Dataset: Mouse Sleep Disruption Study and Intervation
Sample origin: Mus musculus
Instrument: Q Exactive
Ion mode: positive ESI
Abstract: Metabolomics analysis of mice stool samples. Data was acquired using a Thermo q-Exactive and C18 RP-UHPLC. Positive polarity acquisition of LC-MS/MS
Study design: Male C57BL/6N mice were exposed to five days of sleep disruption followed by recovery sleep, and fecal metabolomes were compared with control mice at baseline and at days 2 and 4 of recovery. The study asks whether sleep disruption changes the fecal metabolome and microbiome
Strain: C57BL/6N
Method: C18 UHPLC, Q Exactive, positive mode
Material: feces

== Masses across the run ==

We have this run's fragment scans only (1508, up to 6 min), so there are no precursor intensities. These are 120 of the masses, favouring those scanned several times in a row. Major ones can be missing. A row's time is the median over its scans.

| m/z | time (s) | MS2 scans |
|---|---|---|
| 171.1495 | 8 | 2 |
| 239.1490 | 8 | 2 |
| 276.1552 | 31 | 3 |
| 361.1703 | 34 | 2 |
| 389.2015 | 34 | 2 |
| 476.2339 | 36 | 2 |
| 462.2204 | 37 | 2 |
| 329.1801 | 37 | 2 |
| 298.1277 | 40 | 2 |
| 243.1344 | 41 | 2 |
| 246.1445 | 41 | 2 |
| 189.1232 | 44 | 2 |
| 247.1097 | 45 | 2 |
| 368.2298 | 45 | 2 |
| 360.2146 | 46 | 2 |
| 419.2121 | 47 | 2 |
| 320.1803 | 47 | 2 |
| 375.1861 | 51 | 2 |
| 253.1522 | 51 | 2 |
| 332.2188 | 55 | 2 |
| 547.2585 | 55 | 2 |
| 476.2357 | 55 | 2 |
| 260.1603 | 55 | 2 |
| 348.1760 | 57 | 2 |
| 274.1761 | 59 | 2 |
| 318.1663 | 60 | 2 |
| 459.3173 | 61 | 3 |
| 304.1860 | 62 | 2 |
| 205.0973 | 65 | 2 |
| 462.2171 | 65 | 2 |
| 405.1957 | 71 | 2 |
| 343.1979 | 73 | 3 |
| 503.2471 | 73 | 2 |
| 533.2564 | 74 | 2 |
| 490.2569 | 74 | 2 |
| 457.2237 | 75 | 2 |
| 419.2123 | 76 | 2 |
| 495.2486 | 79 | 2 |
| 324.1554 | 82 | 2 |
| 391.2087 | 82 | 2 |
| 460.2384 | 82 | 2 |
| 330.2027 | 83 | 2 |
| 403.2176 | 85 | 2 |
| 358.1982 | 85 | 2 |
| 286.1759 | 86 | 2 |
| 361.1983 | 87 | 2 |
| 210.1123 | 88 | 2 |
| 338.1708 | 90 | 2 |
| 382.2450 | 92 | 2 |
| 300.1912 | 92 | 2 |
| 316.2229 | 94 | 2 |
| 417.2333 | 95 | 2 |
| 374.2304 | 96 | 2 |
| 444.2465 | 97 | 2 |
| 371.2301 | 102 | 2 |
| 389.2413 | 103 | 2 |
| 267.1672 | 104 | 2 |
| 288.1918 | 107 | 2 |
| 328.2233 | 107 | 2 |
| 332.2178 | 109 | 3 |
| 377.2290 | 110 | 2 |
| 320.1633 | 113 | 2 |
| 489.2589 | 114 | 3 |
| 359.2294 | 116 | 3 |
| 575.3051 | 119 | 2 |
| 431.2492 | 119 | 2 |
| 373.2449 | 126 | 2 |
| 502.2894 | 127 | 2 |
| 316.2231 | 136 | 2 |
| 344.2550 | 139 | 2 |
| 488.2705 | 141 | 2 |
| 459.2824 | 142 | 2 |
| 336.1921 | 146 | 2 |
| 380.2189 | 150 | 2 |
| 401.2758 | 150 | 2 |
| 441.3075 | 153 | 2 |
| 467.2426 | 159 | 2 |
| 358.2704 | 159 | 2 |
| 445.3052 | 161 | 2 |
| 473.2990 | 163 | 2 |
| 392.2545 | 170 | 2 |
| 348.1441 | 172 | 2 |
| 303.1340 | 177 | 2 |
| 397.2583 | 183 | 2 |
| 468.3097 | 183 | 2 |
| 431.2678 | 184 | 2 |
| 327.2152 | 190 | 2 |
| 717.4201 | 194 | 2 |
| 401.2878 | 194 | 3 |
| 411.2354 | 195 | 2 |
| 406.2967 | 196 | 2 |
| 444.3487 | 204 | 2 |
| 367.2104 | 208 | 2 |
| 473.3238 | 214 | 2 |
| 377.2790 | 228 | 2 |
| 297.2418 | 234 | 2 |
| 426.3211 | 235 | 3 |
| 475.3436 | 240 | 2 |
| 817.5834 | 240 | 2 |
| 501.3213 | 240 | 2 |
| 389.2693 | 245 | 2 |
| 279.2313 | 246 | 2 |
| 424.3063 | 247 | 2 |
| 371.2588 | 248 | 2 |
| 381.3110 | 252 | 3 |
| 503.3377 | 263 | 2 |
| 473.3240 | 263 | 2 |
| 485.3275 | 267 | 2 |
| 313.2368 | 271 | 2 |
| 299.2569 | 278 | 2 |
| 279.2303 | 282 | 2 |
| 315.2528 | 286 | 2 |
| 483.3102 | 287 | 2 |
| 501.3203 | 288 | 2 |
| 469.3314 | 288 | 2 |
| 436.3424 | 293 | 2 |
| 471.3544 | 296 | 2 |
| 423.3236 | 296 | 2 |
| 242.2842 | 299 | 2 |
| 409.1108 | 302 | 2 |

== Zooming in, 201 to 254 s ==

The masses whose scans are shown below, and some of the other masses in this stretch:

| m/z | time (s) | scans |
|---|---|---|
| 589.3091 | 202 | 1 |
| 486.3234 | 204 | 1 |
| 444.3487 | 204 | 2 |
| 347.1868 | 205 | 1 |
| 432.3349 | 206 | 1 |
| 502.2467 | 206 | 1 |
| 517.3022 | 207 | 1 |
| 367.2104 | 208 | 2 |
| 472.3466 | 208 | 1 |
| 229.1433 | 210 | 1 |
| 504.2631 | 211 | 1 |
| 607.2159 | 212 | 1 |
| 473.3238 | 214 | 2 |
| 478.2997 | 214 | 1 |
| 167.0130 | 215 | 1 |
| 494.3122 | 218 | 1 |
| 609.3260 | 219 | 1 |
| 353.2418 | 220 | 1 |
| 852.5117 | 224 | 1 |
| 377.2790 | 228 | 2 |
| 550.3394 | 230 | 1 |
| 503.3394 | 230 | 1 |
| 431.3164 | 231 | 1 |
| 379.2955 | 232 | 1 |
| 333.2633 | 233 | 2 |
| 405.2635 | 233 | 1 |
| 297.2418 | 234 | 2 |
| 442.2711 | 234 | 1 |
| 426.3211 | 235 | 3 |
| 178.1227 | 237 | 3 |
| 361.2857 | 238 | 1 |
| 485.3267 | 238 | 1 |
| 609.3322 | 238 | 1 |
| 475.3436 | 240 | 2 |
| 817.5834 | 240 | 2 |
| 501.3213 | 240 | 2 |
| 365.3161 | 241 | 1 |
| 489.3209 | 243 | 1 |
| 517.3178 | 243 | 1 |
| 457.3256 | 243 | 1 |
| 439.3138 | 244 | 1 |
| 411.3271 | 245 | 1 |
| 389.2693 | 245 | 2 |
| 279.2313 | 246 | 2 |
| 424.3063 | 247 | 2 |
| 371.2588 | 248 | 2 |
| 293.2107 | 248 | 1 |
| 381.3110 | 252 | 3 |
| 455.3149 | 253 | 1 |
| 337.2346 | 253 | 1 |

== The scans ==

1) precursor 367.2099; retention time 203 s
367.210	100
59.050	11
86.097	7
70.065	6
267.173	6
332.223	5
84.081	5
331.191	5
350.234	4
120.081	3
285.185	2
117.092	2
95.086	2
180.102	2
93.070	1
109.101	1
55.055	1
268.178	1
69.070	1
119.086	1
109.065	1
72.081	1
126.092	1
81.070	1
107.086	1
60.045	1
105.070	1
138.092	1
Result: By mass alone: 126.092 C7H12NO+, 119.086 C9H11+, 117.092 C6H13O2+, 109.101 C8H13+, 107.086 C8H11+, 105.070 C8H9+, 95.086 C7H11+, 93.070 C7H9+, 86.097 C5H12N+, 84.081 C5H10N+, 81.070 C6H9+, 72.081 C4H10N+, 70.065 C4H8N+, 69.070 C5H9+, 60.045 C2H6NO+, 59.050 C3H7O+, 55.055 C4H7+. No formula scored well. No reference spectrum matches.

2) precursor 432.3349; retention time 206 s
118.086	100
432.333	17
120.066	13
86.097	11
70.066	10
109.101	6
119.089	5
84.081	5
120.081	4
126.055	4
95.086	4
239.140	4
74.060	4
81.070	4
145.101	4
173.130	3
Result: By mass alone: 118.086 C5H12NO2+, 109.101 C8H13+, 86.097 C5H12N+, 84.081 C5H10N+, 70.066 C4H8N+. No formula scored well. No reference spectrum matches.

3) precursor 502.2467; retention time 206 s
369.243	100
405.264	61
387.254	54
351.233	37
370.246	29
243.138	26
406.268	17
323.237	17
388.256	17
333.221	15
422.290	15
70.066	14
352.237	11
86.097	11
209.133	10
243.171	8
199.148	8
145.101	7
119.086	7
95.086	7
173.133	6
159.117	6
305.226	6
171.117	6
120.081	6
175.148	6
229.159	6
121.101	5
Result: Best ion formula, uncertain: C24H40NO8S+. Another ion of the same compound would help confirm this.

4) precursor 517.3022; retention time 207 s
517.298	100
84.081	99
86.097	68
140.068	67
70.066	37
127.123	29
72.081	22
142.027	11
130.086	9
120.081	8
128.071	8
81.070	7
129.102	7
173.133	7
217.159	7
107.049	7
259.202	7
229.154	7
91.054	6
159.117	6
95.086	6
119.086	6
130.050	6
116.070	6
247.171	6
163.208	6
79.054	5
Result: By mass alone: 173.133 C13H17+, 159.117 C12H15+, 130.050 C5H8NO3+, 128.071 C6H10NO2+, 127.123 C7H15N2+, 119.086 C9H11+, 116.070 C5H10NO2+, 95.086 C7H11+, 91.054 C7H7+, 86.097 C5H12N+, 84.081 C5H10N+, 81.070 C6H9+, 72.081 C4H10N+, 70.066 C4H8N+. No formula scored well. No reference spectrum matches.

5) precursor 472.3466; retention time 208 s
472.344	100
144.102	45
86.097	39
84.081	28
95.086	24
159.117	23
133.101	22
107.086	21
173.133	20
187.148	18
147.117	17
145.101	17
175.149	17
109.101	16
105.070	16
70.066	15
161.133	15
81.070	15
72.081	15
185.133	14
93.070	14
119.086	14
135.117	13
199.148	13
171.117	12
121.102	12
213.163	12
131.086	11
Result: By mass alone: 173.133 C13H17+, 171.117 C13H15+, 161.133 C12H17+, 159.117 C12H15+, 147.117 C11H15+, 145.101 C11H13+, 135.117 C10H15+, 133.101 C10H13+, 131.086 C10H11+, 121.102 C9H13+, 119.086 C9H11+, 109.101 C8H13+, 107.086 C8H11+, 105.070 C8H9+, 95.086 C7H11+, 93.070 C7H9+, 86.097 C5H12N+, 84.081 C5H10N+, 81.070 C6H9+, 72.081 C4H10N+, 70.066 C4H8N+. Ranked ion formulas (unconfirmed): C26H50NO4S+ 0.21. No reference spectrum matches.

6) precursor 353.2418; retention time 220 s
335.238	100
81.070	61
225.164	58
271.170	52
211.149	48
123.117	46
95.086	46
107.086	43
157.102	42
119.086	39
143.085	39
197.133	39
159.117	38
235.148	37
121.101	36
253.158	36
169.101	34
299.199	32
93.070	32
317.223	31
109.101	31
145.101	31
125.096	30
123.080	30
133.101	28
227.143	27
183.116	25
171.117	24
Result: By mass alone: 159.117 C12H15+, 145.101 C11H13+, 143.085 C11H11+, 133.101 C10H13+, 123.117 C9H15+, 121.101 C9H13+, 119.086 C9H11+, 109.101 C8H13+, 107.086 C8H11+, 95.086 C7H11+, 93.070 C7H9+, 81.070 C6H9+. No formula scored well. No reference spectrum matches.

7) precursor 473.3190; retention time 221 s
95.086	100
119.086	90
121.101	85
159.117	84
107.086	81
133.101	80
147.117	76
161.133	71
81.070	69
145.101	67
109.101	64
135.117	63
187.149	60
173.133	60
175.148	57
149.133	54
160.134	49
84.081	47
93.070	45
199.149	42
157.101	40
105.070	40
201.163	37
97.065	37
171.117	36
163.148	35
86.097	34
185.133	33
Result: By mass alone: 173.133 C13H17+, 171.117 C13H15+, 163.148 C12H19+, 161.133 C12H17+, 159.117 C12H15+, 157.101 C12H13+, 149.133 C11H17+, 147.117 C11H15+, 145.101 C11H13+, 135.117 C10H15+, 133.101 C10H13+, 121.101 C9H13+, 119.086 C9H11+, 109.101 C8H13+, 107.086 C8H11+, 105.070 C8H9+, 95.086 C7H11+, 93.070 C7H9+, 86.097 C5H12N+, 84.081 C5H10N+, 81.070 C6H9+. No formula scored well. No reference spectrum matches.

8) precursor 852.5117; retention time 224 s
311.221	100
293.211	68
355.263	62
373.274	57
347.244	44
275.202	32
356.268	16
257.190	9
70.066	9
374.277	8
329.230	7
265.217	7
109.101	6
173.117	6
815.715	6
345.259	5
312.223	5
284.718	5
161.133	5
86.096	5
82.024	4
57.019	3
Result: By mass alone: 109.101 C8H13+, 70.066 C4H8N+. No formula scored well. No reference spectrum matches.

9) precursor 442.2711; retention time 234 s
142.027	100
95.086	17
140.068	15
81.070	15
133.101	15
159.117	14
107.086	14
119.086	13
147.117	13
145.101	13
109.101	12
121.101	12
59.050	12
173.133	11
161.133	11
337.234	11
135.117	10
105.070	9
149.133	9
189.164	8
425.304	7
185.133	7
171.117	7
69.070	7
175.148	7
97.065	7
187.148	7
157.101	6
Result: By mass alone: 173.133 C13H17+, 171.117 C13H15+, 161.133 C12H17+, 159.117 C12H15+, 157.101 C12H13+, 149.133 C11H17+, 147.117 C11H15+, 145.101 C11H13+, 135.117 C10H15+, 133.101 C10H13+, 121.101 C9H13+, 119.086 C9H11+, 109.101 C8H13+, 107.086 C8H11+, 105.070 C8H9+, 95.086 C7H11+, 81.070 C6H9+, 69.070 C5H9+, 59.050 C3H7O+. No formula scored well. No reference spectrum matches. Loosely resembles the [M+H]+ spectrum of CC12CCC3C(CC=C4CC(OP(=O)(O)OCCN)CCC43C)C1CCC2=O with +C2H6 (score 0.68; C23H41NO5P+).

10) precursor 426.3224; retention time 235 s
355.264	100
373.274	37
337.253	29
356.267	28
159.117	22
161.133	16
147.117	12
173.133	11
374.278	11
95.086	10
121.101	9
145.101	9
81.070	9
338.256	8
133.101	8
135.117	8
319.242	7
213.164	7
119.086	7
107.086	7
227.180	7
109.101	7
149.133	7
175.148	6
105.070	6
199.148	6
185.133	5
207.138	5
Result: Formula C24H40O5, ion [M+NH4]+. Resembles cholic acid (CC(CCC(=O)O)C1CCC2C3C(O)CC4CC(O)CCC4(C)C3CC(O)C12C) but not peak for peak; possibly an isomer.
Assigned peaks: 81.070 = C6H9+ | 95.086 = C7H11+ | 105.070 = C8H9+ | 107.086 = C8H11+ | 109.101 = C8H13+ | 119.086 = C9H11+ | 121.101 = C9H13+ | 133.101 = C10H13+ | 135.117 = C10H15+ | 145.101 = C11H13+ | 147.117 = C11H15+ | 149.133 = C11H17+ | 159.117 = C12H15+ | 161.133 = C12H17+ | 173.133 = C13H17+ | 175.148 = C13H19+ | 185.133 = C14H17+ | 199.148 = C15H19+ | 207.138 = C13H19O2+ | 213.164 = C16H21+ | 227.180 = C17H23+ | 337.253 = C24H33O+ | 355.264 = C24H35O2+ | 373.274 = C24H37O3+

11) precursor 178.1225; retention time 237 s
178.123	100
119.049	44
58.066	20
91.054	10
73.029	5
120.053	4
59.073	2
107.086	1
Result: The ion is C11H16NO+.
Assigned peaks: 58.066 = C3H8N+ | 91.054 = C7H7+ | 119.049 = C8H7O+ | 178.123 = C11H16NO+ (precursor)
Possible structures for C11H16NO [M]+ (probability): (3-formylphenyl)methyl-trimethylazanium, C[N+](C)(C)Cc1cccc(C=O)c1: 0.34 | (2-formylphenyl)methyl-trimethylazanium, C[N+](C)(C)Cc1ccccc1C=O: 0.27 | trimethyl(phenacyl)azanium, C[N+](C)(C)CC(=O)c1ccccc1: 0.16 | (4-formylphenyl)methyl-trimethylazanium, C[N+](C)(C)Cc1ccc(C=O)cc1: 0.04 | other: 0.19

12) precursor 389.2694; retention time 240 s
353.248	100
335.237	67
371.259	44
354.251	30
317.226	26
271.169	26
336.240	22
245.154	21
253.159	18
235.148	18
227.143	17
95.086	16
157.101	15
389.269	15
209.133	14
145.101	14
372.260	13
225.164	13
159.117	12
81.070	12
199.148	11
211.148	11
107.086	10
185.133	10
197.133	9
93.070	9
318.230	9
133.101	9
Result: The ion is C24H37O4+. Class: Steroids and steroid derivatives.
Assigned peaks: 81.070 = C6H9+ | 93.070 = C7H9+ | 95.086 = C7H11+ | 107.086 = C8H11+ | 133.101 = C10H13+ | 145.101 = C11H13+ | 157.101 = C12H13+ | 159.117 = C12H15+ | 185.133 = C14H17+ | 197.133 = C15H17+ | 199.148 = C15H19+ | 209.133 = C16H17+ | 211.148 = C16H19+ | 225.164 = C17H21+ | 227.143 = C16H19O+ | 245.154 = C16H21O2+ | 271.169 = C18H23O2+ | 317.226 = C24H29+ | 335.237 = C24H31O+ | 353.248 = C24H33O2+ | 371.259 = C24H35O3+ | 389.269 = C24H37O4+ (precursor)

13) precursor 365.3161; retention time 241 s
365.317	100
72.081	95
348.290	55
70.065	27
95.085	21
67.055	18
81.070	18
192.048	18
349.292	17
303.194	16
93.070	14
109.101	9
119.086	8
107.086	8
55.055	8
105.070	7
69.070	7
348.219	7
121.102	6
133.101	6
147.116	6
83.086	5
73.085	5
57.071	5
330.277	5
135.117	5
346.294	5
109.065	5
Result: The ion is C22H41N2O2+.
Assigned peaks: 55.055 = C4H7+ | 57.071 = C4H9+ | 67.055 = C5H7+ | 69.070 = C5H9+ | 70.065 = C4H8N+ | 72.081 = C4H10N+ | 81.070 = C6H9+ | 83.086 = C6H11+ | 93.070 = C7H9+ | 95.085 = C7H11+ | 105.070 = C8H9+ | 107.086 = C8H11+ | 109.065 = C7H9O+ | 109.101 = C8H13+ | 119.086 = C9H11+ | 121.102 = C9H13+ | 133.101 = C10H13+ | 135.117 = C10H15+ | 147.116 = C11H15+ | 348.290 = C22H38NO2+ | 365.317 = C22H41N2O2+ (precursor)

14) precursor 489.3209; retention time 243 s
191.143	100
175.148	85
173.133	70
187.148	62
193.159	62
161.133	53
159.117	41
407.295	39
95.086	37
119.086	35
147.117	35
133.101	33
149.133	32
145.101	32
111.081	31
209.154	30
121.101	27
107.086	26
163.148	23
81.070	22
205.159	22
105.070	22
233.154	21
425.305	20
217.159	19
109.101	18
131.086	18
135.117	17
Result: Likely formula C29H44O6 ([M+H]+, ion C29H45O6+).
Assigned peaks: 81.070 = C6H9+ | 95.086 = C7H11+ | 105.070 = C8H9+ | 107.086 = C8H11+ | 109.101 = C8H13+ | 111.081 = C7H11O+ | 119.086 = C9H11+ | 121.101 = C9H13+ | 131.086 = C10H11+ | 133.101 = C10H13+ | 135.117 = C10H15+ | 145.101 = C11H13+ | 147.117 = C11H15+ | 149.133 = C11H17+ | 159.117 = C12H15+ | 161.133 = C12H17+ | 163.148 = C12H19+ | 173.133 = C13H17+ | 175.148 = C13H19+ | 187.148 = C14H19+ | 191.143 = C13H19O+ | 193.159 = C13H21O+ | 205.159 = C14H21O+ | 209.154 = C13H21O2+ | 217.159 = C15H21O+ | 233.154 = C15H21O2+ | 407.295 = C28H39O2+ | 425.305 = C28H41O3+
Possible structures for C29H44O6 [M+H]+ (probability): CC1(C)CCC2(C(=O)O)CCC3=C(CCC4C3(C)CCC3C4(C)CC(O)C(O)C3(C)C(=O)O)C2C1: 0.16 | other: 0.84

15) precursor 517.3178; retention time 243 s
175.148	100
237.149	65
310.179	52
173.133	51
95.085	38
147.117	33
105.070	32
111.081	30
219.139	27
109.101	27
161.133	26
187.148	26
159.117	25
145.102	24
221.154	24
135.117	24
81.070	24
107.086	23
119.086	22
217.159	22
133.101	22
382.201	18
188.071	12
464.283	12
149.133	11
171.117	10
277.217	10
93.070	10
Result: Best ion formula, uncertain: C30H45O7+.
Assigned peaks: 81.070 = C6H9+ | 93.070 = C7H9+ | 95.085 = C7H11+ | 105.070 = C8H9+ | 107.086 = C8H11+ | 109.101 = C8H13+ | 111.081 = C7H11O+ | 119.086 = C9H11+ | 133.101 = C10H13+ | 135.117 = C10H15+ | 145.102 = C11H13+ | 147.117 = C11H15+ | 149.133 = C11H17+ | 159.117 = C12H15+ | 161.133 = C12H17+ | 171.117 = C13H15+ | 173.133 = C13H17+ | 175.148 = C13H19+ | 187.148 = C14H19+ | 217.159 = C15H21O+ | 219.139 = C14H19O2+ | 221.154 = C14H21O2+ | 237.149 = C14H21O3+ | 277.217 = C18H29O2+ | 310.179 = C17H26O5+• | 382.201 = C20H30O7+•

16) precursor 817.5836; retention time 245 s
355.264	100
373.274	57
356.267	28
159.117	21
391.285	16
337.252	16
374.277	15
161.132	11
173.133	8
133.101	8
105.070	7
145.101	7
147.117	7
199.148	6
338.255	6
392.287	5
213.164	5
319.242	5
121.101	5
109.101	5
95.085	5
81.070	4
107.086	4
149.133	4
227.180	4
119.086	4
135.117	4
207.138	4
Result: The ion is C48H81O10+.
Assigned peaks: 81.070 = C6H9+ | 95.085 = C7H11+ | 105.070 = C8H9+ | 107.086 = C8H11+ | 109.101 = C8H13+ | 121.101 = C9H13+ | 133.101 = C10H13+ | 145.101 = C11H13+ | 147.117 = C11H15+ | 149.133 = C11H17+ | 159.117 = C12H15+ | 161.132 = C12H17+ | 173.133 = C13H17+ | 199.148 = C15H19+ | 213.164 = C16H21+ | 227.180 = C17H23+ | 319.242 = C24H31+ | 337.252 = C24H33O+ | 355.264 = C24H35O2+ | 373.274 = C24H37O3+ | 391.285 = C24H39O4+

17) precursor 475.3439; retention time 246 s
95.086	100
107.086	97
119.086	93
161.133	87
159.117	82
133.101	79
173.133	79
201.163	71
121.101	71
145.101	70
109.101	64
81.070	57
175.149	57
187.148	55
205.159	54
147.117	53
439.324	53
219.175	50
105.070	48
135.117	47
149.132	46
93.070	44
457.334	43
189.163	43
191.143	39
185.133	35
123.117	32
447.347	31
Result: The ion is C29H47O5+.
Assigned peaks: 81.070 = C6H9+ | 93.070 = C7H9+ | 95.086 = C7H11+ | 105.070 = C8H9+ | 107.086 = C8H11+ | 109.101 = C8H13+ | 119.086 = C9H11+ | 121.101 = C9H13+ | 123.117 = C9H15+ | 133.101 = C10H13+ | 135.117 = C10H15+ | 145.101 = C11H13+ | 147.117 = C11H15+ | 149.132 = C11H17+ | 159.117 = C12H15+ | 161.133 = C12H17+ | 173.133 = C13H17+ | 175.149 = C13H19+ | 185.133 = C14H17+ | 187.148 = C14H19+ | 189.163 = C14H21+ | 191.143 = C13H19O+ | 201.163 = C15H21+ | 205.159 = C14H21O+ | 219.175 = C15H23O+ | 447.347 = C28H47O4+ | 457.334 = C29H45O4+

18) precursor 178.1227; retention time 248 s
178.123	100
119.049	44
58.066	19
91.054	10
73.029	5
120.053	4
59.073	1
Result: The ion is C11H16NO+.
Assigned peaks: 58.066 = C3H8N+ | 91.054 = C7H7+ | 119.049 = C8H7O+ | 178.123 = C11H16NO+ (precursor)
Possible structures for C11H16NO [M]+ (probability): (3-formylphenyl)methyl-trimethylazanium, C[N+](C)(C)Cc1cccc(C=O)c1: 0.34 | (2-formylphenyl)methyl-trimethylazanium, C[N+](C)(C)Cc1ccccc1C=O: 0.27 | trimethyl(phenacyl)azanium, C[N+](C)(C)CC(=O)c1ccccc1: 0.16 | (4-formylphenyl)methyl-trimethylazanium, C[N+](C)(C)Cc1ccc(C=O)cc1: 0.04 | other: 0.19

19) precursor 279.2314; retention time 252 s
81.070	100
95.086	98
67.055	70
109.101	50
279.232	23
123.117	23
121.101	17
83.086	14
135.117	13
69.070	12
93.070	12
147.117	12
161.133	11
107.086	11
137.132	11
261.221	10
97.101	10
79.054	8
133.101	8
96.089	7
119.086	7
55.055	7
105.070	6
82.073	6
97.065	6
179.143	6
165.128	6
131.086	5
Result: The ion is C18H31O2+.
Assigned peaks: 55.055 = C4H7+ | 67.055 = C5H7+ | 69.070 = C5H9+ | 79.054 = C6H7+ | 81.070 = C6H9+ | 83.086 = C6H11+ | 93.070 = C7H9+ | 95.086 = C7H11+ | 97.065 = C6H9O+ | 97.101 = C7H13+ | 105.070 = C8H9+ | 107.086 = C8H11+ | 109.101 = C8H13+ | 119.086 = C9H11+ | 121.101 = C9H13+ | 123.117 = C9H15+ | 131.086 = C10H11+ | 133.101 = C10H13+ | 135.117 = C10H15+ | 137.132 = C10H17+ | 147.117 = C11H15+ | 161.133 = C12H17+ | 165.128 = C11H17O+ | 179.143 = C12H19O+ | 261.221 = C18H29O+ | 279.232 = C18H31O2+ (precursor)

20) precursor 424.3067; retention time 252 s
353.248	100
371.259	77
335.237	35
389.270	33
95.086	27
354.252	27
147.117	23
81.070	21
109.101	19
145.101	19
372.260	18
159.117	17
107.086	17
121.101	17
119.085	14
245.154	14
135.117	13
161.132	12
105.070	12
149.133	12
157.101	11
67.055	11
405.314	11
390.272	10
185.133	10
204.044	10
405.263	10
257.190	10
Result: The ion is C24H42NO5+.
Assigned peaks: 67.055 = C5H7+ | 81.070 = C6H9+ | 95.086 = C7H11+ | 105.070 = C8H9+ | 107.086 = C8H11+ | 109.101 = C8H13+ | 119.085 = C9H11+ | 121.101 = C9H13+ | 135.117 = C10H15+ | 145.101 = C11H13+ | 147.117 = C11H15+ | 149.133 = C11H17+ | 157.101 = C12H13+ | 159.117 = C12H15+ | 161.132 = C12H17+ | 185.133 = C14H17+ | 335.237 = C24H31O+ | 353.248 = C24H33O2+ | 371.259 = C24H35O3+ | 389.270 = C24H37O4+

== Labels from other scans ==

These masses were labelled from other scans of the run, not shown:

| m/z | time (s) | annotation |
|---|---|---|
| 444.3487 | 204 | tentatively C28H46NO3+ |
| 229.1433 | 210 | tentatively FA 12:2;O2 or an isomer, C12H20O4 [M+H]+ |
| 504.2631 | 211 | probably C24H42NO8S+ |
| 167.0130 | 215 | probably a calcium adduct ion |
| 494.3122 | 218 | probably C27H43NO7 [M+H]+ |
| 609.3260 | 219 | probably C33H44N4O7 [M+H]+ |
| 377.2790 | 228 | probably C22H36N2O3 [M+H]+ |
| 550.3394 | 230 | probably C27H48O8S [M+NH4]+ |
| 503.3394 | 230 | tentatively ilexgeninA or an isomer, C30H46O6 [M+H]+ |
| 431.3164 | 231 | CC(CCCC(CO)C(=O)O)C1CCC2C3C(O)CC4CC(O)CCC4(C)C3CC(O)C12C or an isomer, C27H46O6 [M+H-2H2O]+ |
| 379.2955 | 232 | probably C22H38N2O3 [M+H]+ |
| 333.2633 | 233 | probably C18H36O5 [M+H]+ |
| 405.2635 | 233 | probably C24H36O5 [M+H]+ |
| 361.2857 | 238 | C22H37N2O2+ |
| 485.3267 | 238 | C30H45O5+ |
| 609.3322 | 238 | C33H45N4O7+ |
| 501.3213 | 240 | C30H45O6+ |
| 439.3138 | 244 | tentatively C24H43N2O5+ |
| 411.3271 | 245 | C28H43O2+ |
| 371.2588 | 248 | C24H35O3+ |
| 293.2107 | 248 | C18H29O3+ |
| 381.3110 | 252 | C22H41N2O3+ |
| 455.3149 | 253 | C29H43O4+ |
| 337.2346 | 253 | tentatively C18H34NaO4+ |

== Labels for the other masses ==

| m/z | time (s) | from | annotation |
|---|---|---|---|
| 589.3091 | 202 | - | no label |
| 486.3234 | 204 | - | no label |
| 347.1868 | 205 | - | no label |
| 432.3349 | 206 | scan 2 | no label |
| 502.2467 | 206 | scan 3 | tentatively C24H40NO8S+ |
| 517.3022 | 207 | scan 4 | no label |
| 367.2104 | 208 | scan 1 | no label |
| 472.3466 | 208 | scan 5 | no label |
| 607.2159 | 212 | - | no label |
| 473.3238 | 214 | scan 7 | no label |
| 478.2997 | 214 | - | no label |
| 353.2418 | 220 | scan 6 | no label |
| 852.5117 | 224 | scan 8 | no label |
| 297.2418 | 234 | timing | probably [M+H-2H2O]+ of the molecule that gives 333.2633 (C18H36O5) |
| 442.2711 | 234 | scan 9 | no label |
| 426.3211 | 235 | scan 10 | tentatively cholic acid or an isomer, C24H40O5 [M+NH4]+ |
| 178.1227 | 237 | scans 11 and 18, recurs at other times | C11H16NO+ (perhaps background, or a peak's tail) |
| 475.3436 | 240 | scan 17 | C29H47O5+ |
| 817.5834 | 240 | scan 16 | C48H81O10+ |
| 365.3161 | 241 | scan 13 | C22H41N2O2+ |
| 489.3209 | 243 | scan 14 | probably C29H44O6 [M+H]+ |
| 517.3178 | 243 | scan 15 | tentatively C30H45O7+ |
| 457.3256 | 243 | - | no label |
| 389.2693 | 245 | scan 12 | C24H37O4+ |
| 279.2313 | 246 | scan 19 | C18H31O2+ |
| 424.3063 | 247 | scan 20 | C24H42NO5+ |

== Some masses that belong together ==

- At 233 s, 2 masses probably come from one molecule, C18H36O5: 333.2633 [M+H]+ and 297.2418 [M+H-2H2O]+.